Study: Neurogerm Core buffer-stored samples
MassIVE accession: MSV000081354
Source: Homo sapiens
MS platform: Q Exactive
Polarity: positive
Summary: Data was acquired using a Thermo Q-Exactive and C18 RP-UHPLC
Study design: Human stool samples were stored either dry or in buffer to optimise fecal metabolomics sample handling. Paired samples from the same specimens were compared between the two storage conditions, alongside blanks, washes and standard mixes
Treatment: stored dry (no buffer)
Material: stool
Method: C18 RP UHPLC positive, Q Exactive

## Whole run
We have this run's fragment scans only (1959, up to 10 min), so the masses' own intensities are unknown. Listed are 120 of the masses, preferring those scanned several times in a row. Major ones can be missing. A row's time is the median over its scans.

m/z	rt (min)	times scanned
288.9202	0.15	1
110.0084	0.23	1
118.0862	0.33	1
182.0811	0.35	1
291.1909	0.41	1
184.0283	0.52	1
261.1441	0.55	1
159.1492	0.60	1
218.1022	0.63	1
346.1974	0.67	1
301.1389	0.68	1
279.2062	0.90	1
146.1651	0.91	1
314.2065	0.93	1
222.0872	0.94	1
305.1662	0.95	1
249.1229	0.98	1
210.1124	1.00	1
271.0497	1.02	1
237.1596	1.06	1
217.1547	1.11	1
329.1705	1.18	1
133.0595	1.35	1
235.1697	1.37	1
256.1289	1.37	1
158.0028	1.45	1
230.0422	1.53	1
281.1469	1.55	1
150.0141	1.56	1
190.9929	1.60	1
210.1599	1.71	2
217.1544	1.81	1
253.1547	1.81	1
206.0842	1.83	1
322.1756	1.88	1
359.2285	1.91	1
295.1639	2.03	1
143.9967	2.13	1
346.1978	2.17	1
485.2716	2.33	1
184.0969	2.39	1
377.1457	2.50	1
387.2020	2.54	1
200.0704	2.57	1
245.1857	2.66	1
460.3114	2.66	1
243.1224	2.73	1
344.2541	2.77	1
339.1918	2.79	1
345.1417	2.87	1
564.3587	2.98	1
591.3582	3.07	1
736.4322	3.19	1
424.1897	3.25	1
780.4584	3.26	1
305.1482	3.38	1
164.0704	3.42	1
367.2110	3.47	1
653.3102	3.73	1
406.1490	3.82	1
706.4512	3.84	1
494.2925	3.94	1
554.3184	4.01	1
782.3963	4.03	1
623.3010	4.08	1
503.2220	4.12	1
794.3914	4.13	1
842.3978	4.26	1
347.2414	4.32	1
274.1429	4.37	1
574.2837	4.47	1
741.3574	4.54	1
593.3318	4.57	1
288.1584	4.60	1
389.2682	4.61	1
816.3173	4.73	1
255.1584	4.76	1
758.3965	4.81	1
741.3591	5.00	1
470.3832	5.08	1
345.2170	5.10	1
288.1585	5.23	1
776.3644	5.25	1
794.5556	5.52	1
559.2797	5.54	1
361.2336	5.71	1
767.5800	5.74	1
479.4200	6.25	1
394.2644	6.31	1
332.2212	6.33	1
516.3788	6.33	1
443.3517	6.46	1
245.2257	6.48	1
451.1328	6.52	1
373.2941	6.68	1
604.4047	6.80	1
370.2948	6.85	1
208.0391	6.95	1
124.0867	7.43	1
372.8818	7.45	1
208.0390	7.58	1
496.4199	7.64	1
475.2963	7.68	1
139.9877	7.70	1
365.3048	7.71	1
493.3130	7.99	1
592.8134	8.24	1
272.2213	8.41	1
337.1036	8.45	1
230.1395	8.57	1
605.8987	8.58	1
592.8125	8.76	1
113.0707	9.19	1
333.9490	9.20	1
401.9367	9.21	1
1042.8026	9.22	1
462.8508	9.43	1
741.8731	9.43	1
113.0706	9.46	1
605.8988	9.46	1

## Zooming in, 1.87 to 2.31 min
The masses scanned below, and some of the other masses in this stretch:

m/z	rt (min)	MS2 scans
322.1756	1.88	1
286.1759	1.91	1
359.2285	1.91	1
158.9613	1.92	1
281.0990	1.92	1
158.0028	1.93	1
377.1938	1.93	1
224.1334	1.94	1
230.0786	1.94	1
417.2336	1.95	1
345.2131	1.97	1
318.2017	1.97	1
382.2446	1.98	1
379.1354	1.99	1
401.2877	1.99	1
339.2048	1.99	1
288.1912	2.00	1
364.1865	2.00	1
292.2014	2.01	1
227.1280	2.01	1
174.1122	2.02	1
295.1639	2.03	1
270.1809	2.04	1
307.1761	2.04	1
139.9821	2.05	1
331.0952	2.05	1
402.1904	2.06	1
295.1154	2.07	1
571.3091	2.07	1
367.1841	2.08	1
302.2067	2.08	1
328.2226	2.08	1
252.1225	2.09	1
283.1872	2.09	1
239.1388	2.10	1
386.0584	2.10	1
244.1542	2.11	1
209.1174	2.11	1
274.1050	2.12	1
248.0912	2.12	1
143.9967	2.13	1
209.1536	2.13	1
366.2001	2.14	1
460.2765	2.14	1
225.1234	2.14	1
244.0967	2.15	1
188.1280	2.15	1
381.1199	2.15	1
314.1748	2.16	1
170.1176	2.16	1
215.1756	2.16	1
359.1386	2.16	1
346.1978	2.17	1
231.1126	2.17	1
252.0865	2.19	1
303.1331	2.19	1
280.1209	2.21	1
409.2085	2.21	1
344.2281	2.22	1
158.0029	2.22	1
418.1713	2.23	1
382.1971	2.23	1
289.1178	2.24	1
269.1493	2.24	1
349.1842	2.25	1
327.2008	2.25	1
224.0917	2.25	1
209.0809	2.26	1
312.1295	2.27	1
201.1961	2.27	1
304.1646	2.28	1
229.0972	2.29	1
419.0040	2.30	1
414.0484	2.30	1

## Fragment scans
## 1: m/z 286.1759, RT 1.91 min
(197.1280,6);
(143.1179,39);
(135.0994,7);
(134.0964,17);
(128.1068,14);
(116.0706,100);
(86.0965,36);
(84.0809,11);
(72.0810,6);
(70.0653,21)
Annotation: Likely formula C13H23N3O4 ([M+H]+, ion C13H24N3O4+). (p = 0.98). Likely class: Carboxylic acids and derivatives.
Possible structures for C13H23N3O4 [M+H]+ (probability): Gly-Ile-Pro, CCC(C)C(NC(=O)CN)C(=O)N1CCCC1C(=O)O (0.33) | CC(C)CC(N)C(=O)NCC(=O)N1CCCC1C(=O)O (0.04) | Gly-Leu-Pro, CC(C)CC(NC(=O)CN)C(=O)N1CCCC1C(=O)O (0.04) | not listed (0.59)
Peak formulas, by exact mass: 197.1280 = C10H17N2O2+ | 143.1179 = C7H15N2O+ | 134.0964 = C9H12N+ | 128.1068 = C7H14NO+ | 116.0706 = C5H10NO2+ | 86.0965 = C5H12N+ | 84.0809 = C5H10N+ | 72.0810 = C4H10N+ | 70.0653 = C4H8N+

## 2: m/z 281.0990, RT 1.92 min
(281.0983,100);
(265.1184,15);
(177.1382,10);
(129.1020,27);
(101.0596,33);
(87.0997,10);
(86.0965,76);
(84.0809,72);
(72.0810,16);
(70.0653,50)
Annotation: Best ion formula, uncertain: C10H13N6O4+. This spectrum alone may not be enough to confirm it. (p = 0.68).
Possible structures for C10H12N6O4 [M+H]+ (probability): 3-hydroxy-2-(7H-purin-6-ylcarbamoylamino)butanoic acid, CC(O)C(NC(=O)Nc1ncnc2nc[nH]c12)C(=O)O (0.46) | not listed (0.54)
Peak formulas, by exact mass: 281.0983 = C10H13N6O4+ precursor | 101.0596 = C5H9O2+ | 84.0809 = C5H10N+ | 72.0810 = C4H10N+ | 70.0653 = C4H8N+

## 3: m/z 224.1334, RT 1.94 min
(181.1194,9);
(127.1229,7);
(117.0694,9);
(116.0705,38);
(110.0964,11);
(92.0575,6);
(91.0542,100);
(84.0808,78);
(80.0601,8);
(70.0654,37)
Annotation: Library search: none. No confident formula.

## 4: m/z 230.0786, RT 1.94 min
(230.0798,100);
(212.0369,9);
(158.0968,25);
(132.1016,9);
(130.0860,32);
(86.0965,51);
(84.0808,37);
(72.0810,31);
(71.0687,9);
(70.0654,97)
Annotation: Best ion formula, uncertain: C11H13NNaO3+. Another ion of the same compound would help confirm this. (p = 0.75).
Peak formulas, by exact mass: 230.0798 = C11H13NNaO3+ precursor | 84.0808 = C5H10N+ | 72.0810 = C4H10N+ | 70.0654 = C4H8N+

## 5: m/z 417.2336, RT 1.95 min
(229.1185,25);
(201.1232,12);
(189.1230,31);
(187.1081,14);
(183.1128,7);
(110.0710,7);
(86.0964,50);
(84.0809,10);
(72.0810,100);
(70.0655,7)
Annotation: Likely formula C18H32N4O7 ([M+H]+, ion C18H33N4O7+). (p = 0.97). Likely class: Polypeptides.
Peak formulas, by exact mass: 229.1185 = C10H17N2O4+ | 201.1232 = C9H17N2O3+ | 189.1230 = C8H17N2O3+ | 187.1081 = C8H15N2O3+ | 183.1128 = C9H15N2O2+ | 110.0710 = C5H8N3+ | 86.0964 = C5H12N+ | 84.0809 = C5H10N+ | 72.0810 = C4H10N+ | 70.0655 = C4H8N+

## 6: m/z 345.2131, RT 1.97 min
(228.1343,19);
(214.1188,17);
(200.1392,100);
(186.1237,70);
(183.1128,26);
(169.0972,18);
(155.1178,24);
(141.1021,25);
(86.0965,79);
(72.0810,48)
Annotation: Likely formula C15H28N4O5 ([M+H]+, ion C15H29N4O5+). (p = 1.00).
Peak formulas, by exact mass: 228.1343 = C10H18N3O3+ | 214.1188 = C9H16N3O3+ | 200.1392 = C9H18N3O2+ | 186.1237 = C8H16N3O2+ | 183.1128 = C9H15N2O2+ | 169.0972 = C8H13N2O2+ | 155.1178 = C8H15N2O+ | 141.1021 = C7H13N2O+ | 86.0965 = C5H12N+ | 72.0810 = C4H10N+

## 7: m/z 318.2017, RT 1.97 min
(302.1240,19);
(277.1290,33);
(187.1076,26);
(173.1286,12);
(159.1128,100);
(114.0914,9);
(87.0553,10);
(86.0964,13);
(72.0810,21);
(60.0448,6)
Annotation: Likely formula C14H27N3O5 ([M+H]+, ion C14H28N3O5+). (p = 0.98). Likely class: Carboxylic acids and derivatives.
Possible structures for C14H27N3O5 [M+H]+ (probability): Ser-Val-Leu, CC(C)CC(NC(=O)C(NC(=O)C(N)CO)C(C)C)C(=O)O (0.06) | Ser-Val-Ile, CCC(C)C(NC(=O)C(NC(=O)C(N)CO)C(C)C)C(=O)O (0.06) | not listed (0.88)
Peak formulas, by exact mass: 187.1076 = C8H15N2O3+ | 173.1286 = C8H17N2O2+ | 159.1128 = C7H15N2O2+ | 114.0914 = C6H12NO+ | 87.0553 = C3H7N2O+ | 86.0964 = C5H12N+ | 72.0810 = C4H10N+ | 60.0448 = C2H6NO+

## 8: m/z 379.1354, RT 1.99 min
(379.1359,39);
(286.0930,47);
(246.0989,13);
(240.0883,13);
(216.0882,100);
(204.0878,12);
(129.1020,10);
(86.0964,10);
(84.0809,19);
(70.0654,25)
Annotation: Likely formula C15H18N6O6 ([M+H]+, ion C15H19N6O6+). (p = 0.90).
Possible structures for C15H18N6O6 [M+H]+ (probability): COC(=O)NC(C(=O)O)C(O)Cc1c(C)nc2n(C)c3nc[nH]c3c(=O)n12 (in silico) (0.22) | not listed (0.78)
Peak formulas, by exact mass: 379.1359 = C15H19N6O6+ precursor | 286.0930 = C13H12N5O3+ | 246.0989 = C11H12N5O2+ | 240.0883 = C12H10N5O+ | 216.0882 = C10H10N5O+ | 204.0878 = C9H10N5O+ | 129.1020 = C6H13N2O+ | 86.0964 = C5H12N+ | 84.0809 = C5H10N+ | 70.0654 = C4H8N+

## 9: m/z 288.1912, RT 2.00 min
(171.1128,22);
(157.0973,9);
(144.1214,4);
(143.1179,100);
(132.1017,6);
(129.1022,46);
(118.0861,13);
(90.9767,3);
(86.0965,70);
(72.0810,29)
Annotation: Likely formula C13H25N3O4 ([M+H]+, ion C13H26N3O4+). (p = 1.00).
Possible structures for C13H25N3O4 [M+H]+ (probability): Gly-Ile-Val, CCC(C)C(NC(=O)CN)C(=O)NC(C(=O)O)C(C)C (0.23) | Gly-Leu-Val, CC(C)CC(NC(=O)CN)C(=O)NC(C(=O)O)C(C)C (0.07) | not listed (0.70)
Peak formulas, by exact mass: 171.1128 = C8H15N2O2+ | 157.0973 = C7H13N2O2+ | 143.1179 = C7H15N2O+ | 132.1017 = C6H14NO2+ | 129.1022 = C6H13N2O+ | 118.0861 = C5H12NO2+ | 86.0965 = C5H12N+ | 72.0810 = C4H10N+

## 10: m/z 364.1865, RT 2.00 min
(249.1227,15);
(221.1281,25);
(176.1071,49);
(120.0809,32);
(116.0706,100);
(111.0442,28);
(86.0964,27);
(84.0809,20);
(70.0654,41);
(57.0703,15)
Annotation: [M+H]+ of C18H25N3O5; a weak lead is Phe-Thr-Pro, CC(O)C(NC(=O)C(N)Cc1ccccc1)C(=O)N1CCCC1C(=O)O or something close to it. (p = 0.60). Likely class: Carboxylic acids and derivatives.
Peak formulas, by exact mass: 249.1227 = C13H17N2O3+ | 221.1281 = C12H17N2O2+ | 176.1071 = C11H14NO+ | 120.0809 = C8H10N+ | 116.0706 = C5H10NO2+ | 111.0442 = C6H7O2+ | 86.0964 = C5H12N+ | 84.0809 = C5H10N+ | 70.0654 = C4H8N+ | 57.0703 = C4H9+

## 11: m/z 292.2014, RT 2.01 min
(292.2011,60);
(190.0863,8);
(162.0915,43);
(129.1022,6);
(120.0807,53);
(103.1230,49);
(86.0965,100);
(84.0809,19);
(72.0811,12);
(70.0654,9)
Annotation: Likely formula C16H25N3O2 ([M+H]+, ion C16H26N3O2+). (p = 0.87). Likely class: Carboxylic acids and derivatives.
Possible structures for C16H25N3O2 [M+H]+ (probability): CC(=O)NC(Cc1ccccc1)C(=O)NCCCCCN (in silico) (0.22) | not listed (0.78)
Peak formulas, by exact mass: 292.2011 = C16H26N3O2+ precursor | 190.0863 = C11H12NO2+ | 162.0915 = C10H12NO+ | 129.1022 = C6H13N2O+ | 120.0807 = C8H10N+ | 103.1230 = C5H15N2+ | 86.0965 = C5H12N+ | 84.0809 = C5H10N+ | 72.0811 = C4H10N+ | 70.0654 = C4H8N+

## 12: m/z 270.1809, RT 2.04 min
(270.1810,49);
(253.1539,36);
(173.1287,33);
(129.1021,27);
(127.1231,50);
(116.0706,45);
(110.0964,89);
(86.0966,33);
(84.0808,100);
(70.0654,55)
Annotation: Likely formula C13H23N3O3 ([M+H]+, ion C13H24N3O3+). (p = 0.95). Likely class: Carboxylic acids and derivatives.
Peak formulas, by exact mass: 270.1810 = C13H24N3O3+ precursor | 253.1539 = C13H21N2O3+ | 173.1287 = C8H17N2O2+ | 129.1021 = C6H13N2O+ | 127.1231 = C7H15N2+ | 116.0706 = C5H10NO2+ | 110.0964 = C7H12N+ | 86.0966 = C5H12N+ | 84.0808 = C5H10N+ | 70.0654 = C4H8N+

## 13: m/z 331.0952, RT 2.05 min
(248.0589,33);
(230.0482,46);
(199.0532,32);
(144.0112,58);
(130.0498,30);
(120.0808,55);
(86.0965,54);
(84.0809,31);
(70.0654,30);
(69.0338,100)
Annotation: Best ion formula, uncertain: C13H19N2O6S+. (p = 0.70).
Peak formulas, by exact mass: 248.0589 = C9H14NO5S+ | 230.0482 = C9H12NO4S+ | 199.0532 = C8H11N2O2S+ | 144.0112 = C5H6NO2S+ | 130.0498 = C5H8NO3+ | 120.0808 = C8H10N+ | 86.0965 = C5H12N+ | 84.0809 = C5H10N+ | 70.0654 = C4H8N+ | 69.0338 = C4H5O+

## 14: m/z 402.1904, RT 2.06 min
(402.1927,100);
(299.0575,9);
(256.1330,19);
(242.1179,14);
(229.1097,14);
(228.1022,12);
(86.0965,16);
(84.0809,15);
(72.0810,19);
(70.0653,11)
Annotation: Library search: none. Ranked ion formulas (unconfirmed): C22H28NO6+, score 0.74. If C22H28NO6+: fragments: 256.1330 C16H18NO2+, 242.1179 C15H16NO2+, 228.1022 C14H14NO2+, 86.0965 C5H12N+, 84.0809 C5H10N+, 72.0810 C4H10N+, 70.0653 C4H8N+. Precursor loses C6H10O4 to 256.1330.

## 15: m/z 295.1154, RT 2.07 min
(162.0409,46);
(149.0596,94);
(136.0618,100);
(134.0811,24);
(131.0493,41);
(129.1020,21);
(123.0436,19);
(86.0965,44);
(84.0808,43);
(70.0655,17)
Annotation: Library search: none. Ranked ion formulas (unconfirmed): C11H15N6O4+, score 0.48. Low-mass fragments fit 162.0409 C6H4N5O+, 136.0618 C5H6N5+, 134.0811 C5H12NO3+, 86.0965 C5H12N+, 84.0808 C5H10N+, 70.0655 C4H8N+.

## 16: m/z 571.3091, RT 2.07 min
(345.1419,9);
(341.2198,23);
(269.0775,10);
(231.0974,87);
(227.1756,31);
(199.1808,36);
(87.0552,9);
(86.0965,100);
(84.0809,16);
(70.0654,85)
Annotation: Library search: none. No confident formula. Low-mass fragments fit 87.0552 C3H7N2O+, 86.0965 C5H12N+, 84.0809 C5H10N+, 70.0654 C4H8N+.

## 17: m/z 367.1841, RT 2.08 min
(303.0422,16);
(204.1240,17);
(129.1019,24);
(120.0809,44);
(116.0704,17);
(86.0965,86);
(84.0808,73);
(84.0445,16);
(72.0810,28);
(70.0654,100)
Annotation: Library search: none. No confident formula. Low-mass fragments fit 120.0809 C8H10N+, 116.0704 C5H10NO2+, 86.0965 C5H12N+, 84.0808 C5H10N+, 84.0445 C4H6NO+, 72.0810 C4H10N+, 70.0654 C4H8N+.

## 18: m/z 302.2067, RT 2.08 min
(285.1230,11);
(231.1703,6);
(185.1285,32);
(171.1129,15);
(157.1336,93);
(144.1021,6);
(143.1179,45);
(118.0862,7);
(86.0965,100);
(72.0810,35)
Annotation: Likely formula C14H27N3O4 ([M+H]+, ion C14H28N3O4+). (p = 1.00).
Peak formulas, by exact mass: 231.1703 = C11H23N2O3+ | 185.1285 = C9H17N2O2+ | 171.1129 = C8H15N2O2+ | 157.1336 = C8H17N2O+ | 144.1021 = C7H14NO2+ | 143.1179 = C7H15N2O+ | 118.0862 = C5H12NO2+ | 86.0965 = C5H12N+ | 72.0810 = C4H10N+

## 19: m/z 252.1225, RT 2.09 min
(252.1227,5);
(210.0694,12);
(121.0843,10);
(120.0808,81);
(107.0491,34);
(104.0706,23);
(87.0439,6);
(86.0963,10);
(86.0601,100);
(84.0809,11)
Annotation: Likely formula C13H17NO4 ([M+H]+, ion C13H18NO4+). (p = 0.88). Likely class: Carboxylic acids and derivatives.
Possible structures for C13H17NO4 [M+H]+ (probability): O=C(O)CCCNC(=O)CCc1ccc(O)cc1 (in silico) (0.21) | not listed (0.79)
Peak formulas, by exact mass: 252.1227 = C13H18NO4+ precursor | 120.0808 = C8H10N+ | 107.0491 = C7H7O+ | 104.0706 = C4H10NO2+ | 87.0439 = C4H7O2+ | 86.0963 = C5H12N+ | 86.0601 = C4H8NO+ | 84.0809 = C5H10N+

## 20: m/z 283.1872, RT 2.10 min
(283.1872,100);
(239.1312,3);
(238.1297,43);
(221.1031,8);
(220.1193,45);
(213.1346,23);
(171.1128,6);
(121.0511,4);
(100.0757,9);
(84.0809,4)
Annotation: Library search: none. No confident formula. Precursor loses C2H7N to 238.1297.

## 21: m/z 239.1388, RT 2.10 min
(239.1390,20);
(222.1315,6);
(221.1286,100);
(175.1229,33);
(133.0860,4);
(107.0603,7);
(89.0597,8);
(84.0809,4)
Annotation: Likely formula C12H18N2O3 ([M+H]+, ion C12H19N2O3+). (p = 0.95). Likely class: Carboxylic acids and derivatives.
Peak formulas, by exact mass: 239.1390 = C12H19N2O3+ precursor | 221.1286 = C12H17N2O2+ | 175.1229 = C11H15N2+ | 107.0603 = C6H7N2+

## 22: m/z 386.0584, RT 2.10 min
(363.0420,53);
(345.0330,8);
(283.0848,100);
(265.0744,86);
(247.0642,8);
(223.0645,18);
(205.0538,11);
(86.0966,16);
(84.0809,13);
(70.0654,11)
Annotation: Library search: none. No confident formula. Low-mass fragments fit 86.0966 C5H12N+, 84.0809 C5H10N+, 70.0654 C4H8N+.

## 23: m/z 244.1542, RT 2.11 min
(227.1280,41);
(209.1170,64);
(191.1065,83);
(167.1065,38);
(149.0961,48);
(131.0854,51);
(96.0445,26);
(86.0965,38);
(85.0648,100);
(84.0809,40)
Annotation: The ion is C12H22NO4+. (p = 1.00). Likely class: Fatty Acyls.
Peak formulas, by exact mass: 227.1280 = C12H19O4+ | 209.1170 = C12H17O3+ | 191.1065 = C12H15O2+ | 167.1065 = C10H15O2+ | 149.0961 = C10H13O+ | 131.0854 = C10H11+ | 85.0648 = C5H9O+

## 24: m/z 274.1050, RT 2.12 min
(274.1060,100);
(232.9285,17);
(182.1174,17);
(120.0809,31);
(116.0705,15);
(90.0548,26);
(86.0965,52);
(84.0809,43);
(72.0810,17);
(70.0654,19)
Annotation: Elutes with scan 19, and the two masses fit one molecule, C13H17NO4, as [M+H]+ there and [M+Na]+ here. So this ion is probably C13H17NNaO4+.
Peak formulas, by exact mass: 274.1060 = C13H17NNaO4+ precursor | 182.1174 = C10H16NO2+ | 120.0809 = C8H10N+ | 116.0705 = C5H10NO2+ | 90.0548 = C3H8NO2+ | 86.0965 = C5H12N+ | 84.0809 = C5H10N+ | 72.0810 = C4H10N+ | 70.0654 = C4H8N+

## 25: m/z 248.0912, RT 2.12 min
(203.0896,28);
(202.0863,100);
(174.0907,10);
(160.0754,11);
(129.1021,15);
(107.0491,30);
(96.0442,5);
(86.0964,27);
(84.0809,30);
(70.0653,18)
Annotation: Best ion formula, uncertain: C13H14NO4+. (p = 0.78).
Peak formulas, by exact mass: 202.0863 = C12H12NO2+ | 174.0907 = C11H12NO+ | 160.0754 = C10H10NO+ | 107.0491 = C7H7O+ | 96.0442 = C5H6NO+ | 84.0809 = C5H10N+ | 70.0653 = C4H8N+

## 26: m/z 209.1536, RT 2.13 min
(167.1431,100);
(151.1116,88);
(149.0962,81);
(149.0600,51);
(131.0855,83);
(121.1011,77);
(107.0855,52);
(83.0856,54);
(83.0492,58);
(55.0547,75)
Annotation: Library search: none. No confident formula. Precursor loses C2H2O to 167.1431. Low-mass fragments fit 167.1431 C11H19O+, 151.1116 C10H15O+, 149.0962 C10H13O+, 121.1011 C9H13+, 107.0855 C8H11+, 83.0856 C6H11+, 83.0492 C5H7O+, 55.0547 C4H7+.

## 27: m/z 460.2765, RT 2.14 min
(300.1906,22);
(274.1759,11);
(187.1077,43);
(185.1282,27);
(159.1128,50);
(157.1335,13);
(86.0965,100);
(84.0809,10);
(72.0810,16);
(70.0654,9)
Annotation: Likely formula C20H37N5O7 ([M+H]+, ion C20H38N5O7+). (p = 0.95). Likely class: Carboxylic acids and derivatives.
Possible structures for C20H37N5O7 [M+H]+ (probability): CCC(C)C(NC(=O)C(NC(=O)C(N)CO)C(C)C)C(=O)NC(C)C(=O)NC(C)C(=O)O (in silico) (0.11) | not listed (0.89)
Peak formulas, by exact mass: 300.1906 = C14H26N3O4+ | 274.1759 = C12H24N3O4+ | 187.1077 = C8H15N2O3+ | 185.1282 = C9H17N2O2+ | 159.1128 = C7H15N2O2+ | 157.1335 = C8H17N2O+ | 86.0965 = C5H12N+ | 84.0809 = C5H10N+ | 72.0810 = C4H10N+ | 70.0654 = C4H8N+

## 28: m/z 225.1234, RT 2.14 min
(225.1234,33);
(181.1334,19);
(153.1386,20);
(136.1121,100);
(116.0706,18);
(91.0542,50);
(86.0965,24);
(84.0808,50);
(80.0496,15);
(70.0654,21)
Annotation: Likely formula C11H16N2O3 ([M+H]+, ion C11H17N2O3+). (p = 0.74).
Peak formulas, by exact mass: 225.1234 = C11H17N2O3+ precursor | 181.1334 = C10H17N2O+ | 153.1386 = C9H17N2+ | 136.1121 = C9H14N+ | 116.0706 = C5H10NO2+ | 91.0542 = C7H7+ | 86.0965 = C5H12N+ | 84.0808 = C5H10N+ | 80.0496 = C5H6N+ | 70.0654 = C4H8N+

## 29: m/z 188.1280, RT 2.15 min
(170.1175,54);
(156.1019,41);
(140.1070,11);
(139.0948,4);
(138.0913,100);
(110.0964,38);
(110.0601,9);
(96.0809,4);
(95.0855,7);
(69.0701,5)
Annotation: Likely formula C9H17NO3 ([M+H]+, ion C9H18NO3+). (p = 0.99).
Peak formulas, by exact mass: 170.1175 = C9H16NO2+ | 156.1019 = C8H14NO2+ | 140.1070 = C8H14NO+ | 138.0913 = C8H12NO+ | 110.0964 = C7H12N+ | 110.0601 = C6H8NO+ | 96.0809 = C6H10N+ | 95.0855 = C7H11+ | 69.0701 = C5H9+

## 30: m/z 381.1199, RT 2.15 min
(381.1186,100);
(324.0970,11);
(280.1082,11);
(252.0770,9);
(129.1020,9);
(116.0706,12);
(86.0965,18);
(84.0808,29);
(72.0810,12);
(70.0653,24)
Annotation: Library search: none. No confident formula. Precursor loses C5H7NO3 to 252.0770. Low-mass fragments fit 116.0706 C5H10NO2+, 86.0965 C5H12N+, 84.0808 C5H10N+, 72.0810 C4H10N+, 70.0653 C4H8N+.

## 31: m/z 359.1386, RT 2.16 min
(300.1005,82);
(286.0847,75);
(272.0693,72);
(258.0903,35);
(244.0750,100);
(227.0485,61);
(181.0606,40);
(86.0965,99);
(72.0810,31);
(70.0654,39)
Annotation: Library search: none. Ranked ion formulas (unconfirmed): C22H19N2O3+, score 0.35. Low-mass fragments fit 86.0965 C5H12N+, 72.0810 C4H10N+, 70.0654 C4H8N+.

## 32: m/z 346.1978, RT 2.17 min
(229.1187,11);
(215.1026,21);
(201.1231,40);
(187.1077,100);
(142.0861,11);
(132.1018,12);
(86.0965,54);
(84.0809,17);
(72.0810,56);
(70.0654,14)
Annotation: Likely formula C15H27N3O6 ([M+H]+, ion C15H28N3O6+). (p = 0.98). Likely class: Polypeptides.
Possible structures for C15H27N3O6 [M+H]+ (probability): Val-Asp-Ile, CCC(C)C(NC(=O)C(CC(=O)O)NC(=O)C(N)C(C)C)C(=O)O (0.09) | Val-Asp-Leu, CC(C)CC(NC(=O)C(CC(=O)O)NC(=O)C(N)C(C)C)C(=O)O (0.07) | not listed (0.84)
Peak formulas, by exact mass: 229.1187 = C10H17N2O4+ | 215.1026 = C9H15N2O4+ | 201.1231 = C9H17N2O3+ | 187.1077 = C8H15N2O3+ | 142.0861 = C7H12NO2+ | 132.1018 = C6H14NO2+ | 86.0965 = C5H12N+ | 84.0809 = C5H10N+ | 72.0810 = C4H10N+ | 70.0654 = C4H8N+

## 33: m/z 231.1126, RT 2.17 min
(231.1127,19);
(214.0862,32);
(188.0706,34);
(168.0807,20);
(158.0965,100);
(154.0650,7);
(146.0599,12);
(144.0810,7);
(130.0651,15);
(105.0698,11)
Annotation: [M+H]+, C13H14N2O2, CC1NC(C(=O)O)Cc2c1[nH]c1ccccc21, Tetrahydroharman-3-carboxylic acid [level 2]. Belongs to Alkaloids and derivatives / Harmala alkaloids.
Peak formulas, by exact mass: 231.1127 = C13H15N2O2+ precursor | 214.0862 = C13H12NO2+ | 188.0706 = C11H10NO2+ | 168.0807 = C12H10N+ | 158.0965 = C11H12N+ | 154.0650 = C11H8N+ | 146.0599 = C9H8NO+ | 144.0810 = C10H10N+ | 130.0651 = C9H8N+ indolylmethyl (quinolinium)

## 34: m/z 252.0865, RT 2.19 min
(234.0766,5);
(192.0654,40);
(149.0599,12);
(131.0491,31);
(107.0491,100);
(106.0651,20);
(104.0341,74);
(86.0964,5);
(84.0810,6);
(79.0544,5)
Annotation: Likely formula C12H13NO5 ([M+H]+, ion C12H14NO5+). (p = 0.99).
Possible structures for C12H13NO5 [M+H]+ (probability): O=C(O)CC(=O)NC(CC(=O)O)c1ccccc1 (in silico) (0.21) | not listed (0.79)
Peak formulas, by exact mass: 234.0766 = C12H12NO4+ | 192.0654 = C10H10NO3+ | 149.0599 = C9H9O2+ | 131.0491 = C9H7O+ | 107.0491 = C7H7O+ | 106.0651 = C7H8N+ | 104.0341 = C3H6NO3+ | 84.0810 = C5H10N+ | 79.0544 = C6H7+

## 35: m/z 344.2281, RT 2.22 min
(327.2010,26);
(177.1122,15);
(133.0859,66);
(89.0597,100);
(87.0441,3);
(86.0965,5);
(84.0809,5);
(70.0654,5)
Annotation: heptaethylene glycol, OCCOCCOCCOCCOCCOCCOCCO; C14H30O8, [M+NH4]+. No standard was run. (p = 0.95). Likely class: Organooxygen compounds.
Possible structures for C14H30O8 [M+NH4]+ (probability): heptaethylene glycol, OCCOCCOCCOCCOCCOCCOCCO (0.95) | not listed (0.05)
Peak formulas, by exact mass: 327.2010 = C14H31O8+ | 177.1122 = C8H17O4+ from *CCOCCOCCOCCO | 133.0859 = C6H13O3+ from *CCOCCOCCO | 89.0597 = C4H9O2+ from *CCOCCO

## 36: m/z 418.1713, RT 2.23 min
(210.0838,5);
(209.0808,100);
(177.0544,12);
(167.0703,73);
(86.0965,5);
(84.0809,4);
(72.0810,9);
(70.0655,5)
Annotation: Best ion formula, uncertain: C18H28NO10+. (p = 0.76).
Peak formulas, by exact mass: 209.0808 = C11H13O4+ | 177.0544 = C10H9O3+ | 167.0703 = C9H11O3+

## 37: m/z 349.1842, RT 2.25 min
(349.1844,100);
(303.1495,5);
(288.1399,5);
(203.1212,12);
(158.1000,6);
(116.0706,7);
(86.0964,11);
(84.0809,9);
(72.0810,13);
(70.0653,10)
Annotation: Elutes with scan 35, and together they fit one molecule, C14H30O8, as [M+NH4]+ there and [M+Na]+ here. From this scan alone: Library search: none. No confident formula. Low-mass fragments fit 116.0706 C5H10NO2+, 86.0964 C5H12N+, 84.0809 C5H10N+, 72.0810 C4H10N+, 70.0653 C4H8N+.

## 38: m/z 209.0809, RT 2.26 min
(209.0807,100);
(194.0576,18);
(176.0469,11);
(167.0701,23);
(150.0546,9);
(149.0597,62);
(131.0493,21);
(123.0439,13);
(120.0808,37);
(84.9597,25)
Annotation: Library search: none. No confident formula. Precursor loses C2H2O to 167.0701, C2H4O2 to 149.0597.

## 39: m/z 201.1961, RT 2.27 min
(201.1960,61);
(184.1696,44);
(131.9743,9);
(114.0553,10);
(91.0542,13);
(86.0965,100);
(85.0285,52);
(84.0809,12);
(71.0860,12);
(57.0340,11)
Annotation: Likely formula C11H24N2O ([M+H]+, ion C11H25N2O+). (p = 0.85).
Possible structures for C11H24N2O [M+H]+ (probability): N-(5-aminopentyl)hexanamide, CCCCCC(=O)NCCCCCN (in silico) (0.11) | not listed (0.89)
Peak formulas, by exact mass: 201.1960 = C11H25N2O+ precursor | 184.1696 = C11H22NO+ | 91.0542 = C7H7+ | 86.0965 = C5H12N+ | 84.0809 = C5H10N+ | 71.0860 = C5H11+ | 57.0340 = C3H5O+

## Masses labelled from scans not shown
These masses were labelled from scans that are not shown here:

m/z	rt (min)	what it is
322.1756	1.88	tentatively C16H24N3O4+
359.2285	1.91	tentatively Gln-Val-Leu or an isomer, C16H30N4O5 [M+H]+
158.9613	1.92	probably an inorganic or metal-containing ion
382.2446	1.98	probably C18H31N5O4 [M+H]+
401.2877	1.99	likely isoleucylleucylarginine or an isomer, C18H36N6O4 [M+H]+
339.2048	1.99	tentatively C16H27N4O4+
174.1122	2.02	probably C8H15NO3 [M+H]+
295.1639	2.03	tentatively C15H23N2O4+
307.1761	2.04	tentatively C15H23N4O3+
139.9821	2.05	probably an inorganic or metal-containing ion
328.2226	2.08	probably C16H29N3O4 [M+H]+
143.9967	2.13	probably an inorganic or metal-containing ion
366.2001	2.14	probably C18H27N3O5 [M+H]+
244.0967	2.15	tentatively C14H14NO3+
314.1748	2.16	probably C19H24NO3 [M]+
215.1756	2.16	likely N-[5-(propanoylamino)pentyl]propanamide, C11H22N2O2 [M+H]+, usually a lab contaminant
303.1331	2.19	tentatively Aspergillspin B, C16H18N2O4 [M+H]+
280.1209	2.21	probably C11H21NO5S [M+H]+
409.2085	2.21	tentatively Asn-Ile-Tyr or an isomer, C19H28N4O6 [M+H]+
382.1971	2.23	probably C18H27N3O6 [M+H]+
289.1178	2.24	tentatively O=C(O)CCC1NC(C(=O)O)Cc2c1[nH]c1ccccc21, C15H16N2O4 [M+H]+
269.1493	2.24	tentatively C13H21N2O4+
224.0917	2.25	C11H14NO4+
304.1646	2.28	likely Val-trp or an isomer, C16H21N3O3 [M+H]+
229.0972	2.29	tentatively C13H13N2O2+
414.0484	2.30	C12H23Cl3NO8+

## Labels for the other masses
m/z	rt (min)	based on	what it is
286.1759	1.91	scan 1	probably C13H23N3O4 [M+H]+
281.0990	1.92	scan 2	tentatively C10H13N6O4+
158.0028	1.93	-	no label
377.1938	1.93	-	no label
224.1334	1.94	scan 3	no label
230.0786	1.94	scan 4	tentatively C11H13NNaO3+
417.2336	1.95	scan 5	probably C18H32N4O7 [M+H]+
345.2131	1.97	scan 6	probably C15H28N4O5 [M+H]+
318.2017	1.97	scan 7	probably C14H27N3O5 [M+H]+
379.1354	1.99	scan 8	probably C15H18N6O6 [M+H]+
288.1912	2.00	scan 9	probably C13H25N3O4 [M+H]+
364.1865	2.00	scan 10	tentatively Phe-Thr-Pro or an isomer, C18H25N3O5 [M+H]+
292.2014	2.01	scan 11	probably C16H25N3O2 [M+H]+
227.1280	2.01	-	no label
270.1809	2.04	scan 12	probably C13H23N3O3 [M+H]+
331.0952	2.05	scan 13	tentatively C13H19N2O6S+
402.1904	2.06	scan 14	no label
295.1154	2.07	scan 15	no label
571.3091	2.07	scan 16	no label
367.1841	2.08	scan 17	no label
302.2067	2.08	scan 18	probably C14H27N3O4 [M+H]+
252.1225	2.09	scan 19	probably C13H17NO4 [M+H]+
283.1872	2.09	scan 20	no label
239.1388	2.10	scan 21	probably C12H18N2O3 [M+H]+
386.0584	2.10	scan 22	no label
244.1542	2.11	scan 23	C12H22NO4+
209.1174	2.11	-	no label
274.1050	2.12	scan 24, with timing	probably [M+Na]+ of the molecule that gives 252.1225 (C13H17NO4)
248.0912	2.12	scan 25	tentatively C13H14NO4+
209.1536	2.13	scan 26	no label
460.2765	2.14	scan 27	probably C20H37N5O7 [M+H]+
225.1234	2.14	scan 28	probably C11H16N2O3 [M+H]+
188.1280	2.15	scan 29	probably C9H17NO3 [M+H]+
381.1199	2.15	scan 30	no label
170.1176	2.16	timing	probably [M+H-H2O]+ of the molecule that gives 188.1280 (C9H17NO3)
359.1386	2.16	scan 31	no label
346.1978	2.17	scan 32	probably C15H27N3O6 [M+H]+
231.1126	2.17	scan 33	putatively Tetrahydroharman-3-carboxylic acid, C13H14N2O2 [M+H]+
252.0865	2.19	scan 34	probably C12H13NO5 [M+H]+
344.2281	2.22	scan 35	heptaethylene glycol, C14H30O8 [M+NH4]+, usually a lab contaminant
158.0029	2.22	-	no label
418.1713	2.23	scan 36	tentatively C18H28NO10+
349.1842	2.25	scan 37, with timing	probably [M+Na]+ of the molecule that gives 344.2281 (heptaethylene glycol), usually a lab contaminant
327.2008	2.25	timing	probably [M+H]+ of the molecule that gives 344.2281 (heptaethylene glycol), usually a lab contaminant
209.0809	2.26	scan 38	no label
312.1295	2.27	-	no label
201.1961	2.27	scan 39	probably C11H24N2O [M+H]+
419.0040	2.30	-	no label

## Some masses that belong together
- At 2.09 min, 2 masses probably come from one molecule, C13H17NO4: 252.1225 [M+H]+ and 274.1050 [M+Na]+.
- At 2.15 min, 2 masses probably come from one molecule, C9H17NO3: 188.1280 [M+H]+ and 170.1176 [M+H-H2O]+.
- At 2.22 min, 3 masses probably come from one molecule, heptaethylene glycol (C14H30O8), usually a lab contaminant: 344.2281 [M+NH4]+, 327.2008 [M+H]+ and 349.1842 [M+Na]+.